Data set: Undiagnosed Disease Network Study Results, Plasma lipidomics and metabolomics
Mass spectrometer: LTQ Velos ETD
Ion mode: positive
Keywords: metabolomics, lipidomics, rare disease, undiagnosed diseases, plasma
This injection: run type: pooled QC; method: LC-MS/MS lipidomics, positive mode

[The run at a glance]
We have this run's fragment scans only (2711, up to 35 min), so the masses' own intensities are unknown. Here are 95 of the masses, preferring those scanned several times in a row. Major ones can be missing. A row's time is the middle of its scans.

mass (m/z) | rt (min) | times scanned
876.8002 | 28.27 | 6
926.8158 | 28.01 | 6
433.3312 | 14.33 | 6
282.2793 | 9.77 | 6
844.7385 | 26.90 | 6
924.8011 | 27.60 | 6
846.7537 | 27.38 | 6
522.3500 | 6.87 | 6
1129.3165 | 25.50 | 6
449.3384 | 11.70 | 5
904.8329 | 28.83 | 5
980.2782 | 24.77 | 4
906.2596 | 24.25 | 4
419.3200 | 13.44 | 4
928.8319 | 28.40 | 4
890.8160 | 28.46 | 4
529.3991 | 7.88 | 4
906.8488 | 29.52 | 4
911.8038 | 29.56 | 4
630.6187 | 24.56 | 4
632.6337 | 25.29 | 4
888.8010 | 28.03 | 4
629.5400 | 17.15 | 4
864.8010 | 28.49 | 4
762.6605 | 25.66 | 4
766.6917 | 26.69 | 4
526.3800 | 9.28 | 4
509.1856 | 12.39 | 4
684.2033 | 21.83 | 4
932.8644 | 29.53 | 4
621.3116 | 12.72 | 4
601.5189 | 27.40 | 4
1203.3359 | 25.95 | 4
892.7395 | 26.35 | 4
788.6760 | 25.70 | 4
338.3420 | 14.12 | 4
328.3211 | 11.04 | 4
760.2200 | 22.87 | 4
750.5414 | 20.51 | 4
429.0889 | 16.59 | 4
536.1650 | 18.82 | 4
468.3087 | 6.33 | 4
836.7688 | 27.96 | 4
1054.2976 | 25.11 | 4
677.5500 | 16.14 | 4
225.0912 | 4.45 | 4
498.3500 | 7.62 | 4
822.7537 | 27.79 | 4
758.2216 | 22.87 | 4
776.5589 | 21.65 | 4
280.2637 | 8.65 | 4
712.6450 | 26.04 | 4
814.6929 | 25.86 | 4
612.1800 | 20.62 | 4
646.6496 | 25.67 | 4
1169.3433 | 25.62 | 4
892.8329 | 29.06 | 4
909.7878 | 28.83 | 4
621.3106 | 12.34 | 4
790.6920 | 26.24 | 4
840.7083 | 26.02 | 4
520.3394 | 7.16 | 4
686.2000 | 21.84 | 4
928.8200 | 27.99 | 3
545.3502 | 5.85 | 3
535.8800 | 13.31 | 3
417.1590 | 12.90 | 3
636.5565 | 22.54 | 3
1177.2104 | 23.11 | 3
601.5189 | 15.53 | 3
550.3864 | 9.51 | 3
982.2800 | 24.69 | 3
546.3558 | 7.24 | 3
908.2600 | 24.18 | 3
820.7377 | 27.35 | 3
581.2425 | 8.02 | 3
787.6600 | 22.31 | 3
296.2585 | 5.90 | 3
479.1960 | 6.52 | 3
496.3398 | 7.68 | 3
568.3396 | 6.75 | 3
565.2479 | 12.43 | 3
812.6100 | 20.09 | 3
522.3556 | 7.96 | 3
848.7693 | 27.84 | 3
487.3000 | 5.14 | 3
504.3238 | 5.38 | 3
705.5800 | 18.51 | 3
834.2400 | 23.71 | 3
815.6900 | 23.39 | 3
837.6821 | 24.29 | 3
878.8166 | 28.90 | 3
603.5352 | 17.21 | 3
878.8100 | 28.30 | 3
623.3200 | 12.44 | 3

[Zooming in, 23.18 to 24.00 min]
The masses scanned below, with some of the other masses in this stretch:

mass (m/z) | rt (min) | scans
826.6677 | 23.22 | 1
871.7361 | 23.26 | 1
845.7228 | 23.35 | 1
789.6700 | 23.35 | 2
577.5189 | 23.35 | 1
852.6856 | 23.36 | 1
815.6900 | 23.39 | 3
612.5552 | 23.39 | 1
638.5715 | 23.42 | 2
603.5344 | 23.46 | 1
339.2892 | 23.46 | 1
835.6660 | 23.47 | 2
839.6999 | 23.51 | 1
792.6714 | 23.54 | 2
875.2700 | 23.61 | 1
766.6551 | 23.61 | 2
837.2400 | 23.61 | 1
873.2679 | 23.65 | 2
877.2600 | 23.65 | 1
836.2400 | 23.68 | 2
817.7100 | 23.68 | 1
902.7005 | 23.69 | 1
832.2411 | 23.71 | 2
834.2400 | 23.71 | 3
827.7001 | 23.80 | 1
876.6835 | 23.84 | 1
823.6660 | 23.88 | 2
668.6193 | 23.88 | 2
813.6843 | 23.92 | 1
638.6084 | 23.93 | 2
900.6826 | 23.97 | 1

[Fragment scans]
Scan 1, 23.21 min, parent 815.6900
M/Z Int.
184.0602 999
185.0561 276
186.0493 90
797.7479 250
Ion formula probably C47H94N2O6P+. The selected precursor is its M+2 isotope peak.

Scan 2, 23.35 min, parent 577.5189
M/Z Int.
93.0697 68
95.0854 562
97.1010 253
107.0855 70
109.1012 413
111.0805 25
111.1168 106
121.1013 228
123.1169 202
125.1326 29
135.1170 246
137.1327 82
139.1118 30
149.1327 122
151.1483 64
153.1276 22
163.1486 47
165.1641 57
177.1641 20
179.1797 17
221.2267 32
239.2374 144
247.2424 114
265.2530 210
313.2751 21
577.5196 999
Composition C37H69O4+; not identified further. Class: Glycerolipids.
Annotated peaks: 93.0697: C7H9+ | 95.0854: C7H11+ | 97.1010: C7H13+ | 107.0855: C8H11+ | 109.1012: C8H13+ | 111.0805: C7H11O+ | 111.1168: C8H15+ | 121.1013: C9H13+ | 123.1169: C9H15+ | 125.1326: C9H17+ | 135.1170: C10H15+ | 137.1327: C10H17+ | 139.1118: C9H15O+ | 149.1327: C11H17+ | 151.1483: C11H19+ | 163.1486: C12H19+ | 165.1641: C12H21+ | 221.2267: C16H29+ | 239.2374: C16H31O+ | 247.2424: C18H31+ | 265.2530: C18H33O+ | 577.5196: C37H69O4+ (precursor)

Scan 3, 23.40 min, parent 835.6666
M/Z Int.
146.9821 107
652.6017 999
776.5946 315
Lipid SM 42:2;O2 (C47H93N2O6P, [M+Na]+); chains and positions are not fixed.
Annotated peaks: 146.9821: C2H5NaO4P+ | 776.5946: C44H84NNaO6P+

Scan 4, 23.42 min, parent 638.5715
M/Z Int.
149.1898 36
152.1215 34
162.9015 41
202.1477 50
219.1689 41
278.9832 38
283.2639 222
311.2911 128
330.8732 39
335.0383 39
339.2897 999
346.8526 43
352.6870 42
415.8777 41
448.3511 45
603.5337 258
diacylglycerol; DG 18:1_18:1; C39H72O5; [M+NH4]+.
Annotated peaks: 283.2639: C18H35O2+ | 339.2897: C21H39O3+ | 603.5337: C39H71O4+

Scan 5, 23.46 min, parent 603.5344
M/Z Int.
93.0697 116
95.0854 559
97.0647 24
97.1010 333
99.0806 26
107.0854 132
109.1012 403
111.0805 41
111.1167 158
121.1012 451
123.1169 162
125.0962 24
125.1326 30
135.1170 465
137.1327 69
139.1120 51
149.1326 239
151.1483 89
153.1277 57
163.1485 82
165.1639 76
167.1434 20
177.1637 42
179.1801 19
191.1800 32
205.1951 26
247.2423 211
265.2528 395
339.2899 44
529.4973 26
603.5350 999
Composition C39H71O4+; not identified further. Class: Glycerolipids.
Annotated peaks: 93.0697: C7H9+ | 95.0854: C7H11+ | 97.0647: C6H9O+ | 97.1010: C7H13+ | 99.0806: C6H11O+ | 107.0854: C8H11+ | 109.1012: C8H13+ | 111.0805: C7H11O+ | 111.1167: C8H15+ | 121.1012: C9H13+ | 123.1169: C9H15+ | 125.0962: C8H13O+ | 125.1326: C9H17+ | 135.1170: C10H15+ | 137.1327: C10H17+ | 139.1120: C9H15O+ | 149.1326: C11H17+ | 151.1483: C11H19+ | 153.1277: C10H17O+ | 163.1485: C12H19+ | 165.1639: C12H21+ | 177.1637: C13H21+ | 191.1800: C14H23+ | 205.1951: C15H25+ | 247.2423: C18H31+ | 265.2528: C18H33O+ | 339.2899: C21H39O3+ | 529.4973: C36H65O2+ | 603.5350: C39H71O4+ (precursor)

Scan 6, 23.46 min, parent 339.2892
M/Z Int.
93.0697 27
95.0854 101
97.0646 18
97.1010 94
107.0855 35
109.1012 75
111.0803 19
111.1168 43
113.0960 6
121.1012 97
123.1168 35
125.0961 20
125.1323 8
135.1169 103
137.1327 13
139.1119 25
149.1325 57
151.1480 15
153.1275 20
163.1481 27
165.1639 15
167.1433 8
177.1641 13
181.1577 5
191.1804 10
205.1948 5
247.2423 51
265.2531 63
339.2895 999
Composition C21H39O3+; not identified further.
Annotated peaks: 93.0697: C7H9+ | 95.0854: C7H11+ | 97.0646: C6H9O+ | 97.1010: C7H13+ | 107.0855: C8H11+ | 109.1012: C8H13+ | 111.0803: C7H11O+ | 111.1168: C8H15+ | 113.0960: C7H13O+ | 121.1012: C9H13+ | 123.1168: C9H15+ | 125.0961: C8H13O+ | 125.1323: C9H17+ | 135.1169: C10H15+ | 137.1327: C10H17+ | 139.1119: C9H15O+ | 149.1325: C11H17+ | 151.1480: C11H19+ | 153.1275: C10H17O+ | 163.1481: C12H19+ | 165.1639: C12H21+ | 167.1433: C11H19O+ | 177.1641: C13H21+ | 191.1804: C14H23+ | 205.1948: C15H25+ | 247.2423: C18H31+ | 265.2531: C18H33O+ | 339.2895: C21H39O3+ (precursor)

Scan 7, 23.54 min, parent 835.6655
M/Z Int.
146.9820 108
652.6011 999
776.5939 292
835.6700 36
Lipid SM 42:2;O2 (C47H93N2O6P, [M+Na]+); chains and positions are not fixed.
Annotated peaks: 146.9820: C2H5NaO4P+ | 776.5939: C44H84NNaO6P+ | 835.6700: C47H93N2NaO6P+ (precursor)

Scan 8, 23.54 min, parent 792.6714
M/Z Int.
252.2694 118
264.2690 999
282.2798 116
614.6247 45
Likely the lipid HexCer 42:2;O2 (C48H91NO8, [M+H-H2O]+).
Annotated peaks: 252.2694: C17H34N+ | 264.2690: C18H34N+ | 282.2798: C18H36NO+ | 614.6247: C42H80NO+

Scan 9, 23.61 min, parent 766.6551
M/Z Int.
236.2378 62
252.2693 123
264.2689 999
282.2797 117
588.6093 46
Ion C46H88NO7+, likely [M+H-H2O]+ of C46H89NO8; structure open. Class: Sphingolipids.
Annotated peaks: 236.2378: C16H30N+ | 252.2693: C17H34N+ | 264.2689: C18H34N+ | 282.2797: C18H36NO+ | 588.6093: C40H78NO+

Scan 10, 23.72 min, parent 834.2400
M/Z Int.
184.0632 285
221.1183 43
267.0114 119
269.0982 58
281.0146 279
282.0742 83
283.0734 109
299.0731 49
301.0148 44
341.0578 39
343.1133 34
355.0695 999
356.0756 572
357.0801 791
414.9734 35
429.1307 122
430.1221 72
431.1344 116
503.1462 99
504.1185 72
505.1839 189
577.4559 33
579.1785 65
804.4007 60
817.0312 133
Reads as siloxane background ion. A better scan would help confirm this.

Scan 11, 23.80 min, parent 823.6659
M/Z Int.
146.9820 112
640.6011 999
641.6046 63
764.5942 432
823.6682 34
Ion C46H93N2NaO6P+, likely [M+Na]+ of C46H93N2O6P; structure open. Class: Sphingolipids.
Annotated peaks: 146.9820: C2H5NaO4P+ | 764.5942: C43H84NNaO6P+ | 823.6682: C46H93N2NaO6P+ (precursor)

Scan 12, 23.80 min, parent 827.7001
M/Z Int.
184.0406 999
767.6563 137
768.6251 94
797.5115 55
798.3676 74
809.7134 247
A weak lead: SM 43:2;O2, C48H95N2O6P, [M+H]+.
Annotated peaks: 768.6251: C45H87NO6P+

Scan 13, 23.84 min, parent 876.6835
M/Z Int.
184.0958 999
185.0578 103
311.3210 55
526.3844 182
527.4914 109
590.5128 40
Ion formula probably C52H95NO7P+. A better scan would help confirm this.

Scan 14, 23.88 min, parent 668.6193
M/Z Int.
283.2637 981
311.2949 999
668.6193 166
Ion formula probably C41H82NO5+.
Annotated peaks: 283.2637: C18H35O2+ | 311.2949: C20H39O2+ | 668.6193: C41H82NO5+ (precursor)

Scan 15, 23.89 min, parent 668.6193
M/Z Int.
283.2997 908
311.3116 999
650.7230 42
Ion formula probably C41H82NO5+.

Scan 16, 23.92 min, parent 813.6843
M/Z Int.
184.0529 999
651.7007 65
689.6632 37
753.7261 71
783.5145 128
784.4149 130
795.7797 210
Likely the lipid SM 42:2;O2 (C47H93N2O6P, [M+H]+). A better scan would help confirm this.
Annotated peaks: 651.7007: C44H91O2+

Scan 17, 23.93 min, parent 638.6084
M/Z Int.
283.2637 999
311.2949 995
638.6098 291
Ion formula probably C40H80NO4+.
Annotated peaks: 283.2637: C18H35O2+ | 311.2949: C20H39O2+ | 638.6098: C40H80NO4+ (precursor)

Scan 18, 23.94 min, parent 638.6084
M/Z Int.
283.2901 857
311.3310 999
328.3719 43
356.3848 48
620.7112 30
Ion formula probably C40H80NO4+. A better scan would help confirm this.
Annotated peaks: 311.3310: C21H43O+

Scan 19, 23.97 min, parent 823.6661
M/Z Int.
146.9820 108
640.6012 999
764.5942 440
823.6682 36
Ion C46H93N2NaO6P+, likely [M+Na]+ of C46H93N2O6P; structure open. Class: Sphingolipids.
Annotated peaks: 146.9820: C2H5NaO4P+ | 764.5942: C43H84NNaO6P+ | 823.6682: C46H93N2NaO6P+ (precursor)

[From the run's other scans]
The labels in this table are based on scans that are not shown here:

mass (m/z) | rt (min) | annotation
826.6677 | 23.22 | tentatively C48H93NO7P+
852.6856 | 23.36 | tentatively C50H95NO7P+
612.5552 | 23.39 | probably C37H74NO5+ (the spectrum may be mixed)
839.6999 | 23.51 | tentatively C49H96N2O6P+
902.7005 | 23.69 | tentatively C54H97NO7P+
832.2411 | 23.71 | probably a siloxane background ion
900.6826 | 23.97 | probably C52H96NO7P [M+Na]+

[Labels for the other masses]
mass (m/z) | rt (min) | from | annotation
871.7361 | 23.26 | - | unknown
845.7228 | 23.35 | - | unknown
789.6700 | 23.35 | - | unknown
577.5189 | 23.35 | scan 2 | C37H69O4+
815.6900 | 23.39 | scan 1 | perhaps an isotope peak of C47H94N2O6P+
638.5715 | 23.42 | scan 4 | DG 18:1_18:1, C39H72O5 [M+NH4]+
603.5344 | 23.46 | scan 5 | C39H71O4+
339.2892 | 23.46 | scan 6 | C21H39O3+
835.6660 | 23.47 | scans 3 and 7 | SM 42:2;O2, C47H93N2O6P [M+Na]+
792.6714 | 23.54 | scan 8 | likely HexCer 42:2;O2, C48H91NO8 [M+H-H2O]+
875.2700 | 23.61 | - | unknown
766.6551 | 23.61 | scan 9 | probably C46H89NO8 [M+H-H2O]+
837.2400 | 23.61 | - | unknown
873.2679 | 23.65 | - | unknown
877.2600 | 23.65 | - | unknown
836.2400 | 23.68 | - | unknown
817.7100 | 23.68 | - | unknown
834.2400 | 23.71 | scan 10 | probably a siloxane background ion
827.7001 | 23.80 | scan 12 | tentatively SM 43:2;O2, C48H95N2O6P [M+H]+
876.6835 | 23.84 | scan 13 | tentatively C52H95NO7P+
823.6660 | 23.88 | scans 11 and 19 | probably C46H93N2O6P [M+Na]+
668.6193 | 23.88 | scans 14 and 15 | tentatively C41H82NO5+
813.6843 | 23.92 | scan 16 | likely SM 42:2;O2, C47H93N2O6P [M+H]+
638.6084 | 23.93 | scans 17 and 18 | tentatively C40H80NO4+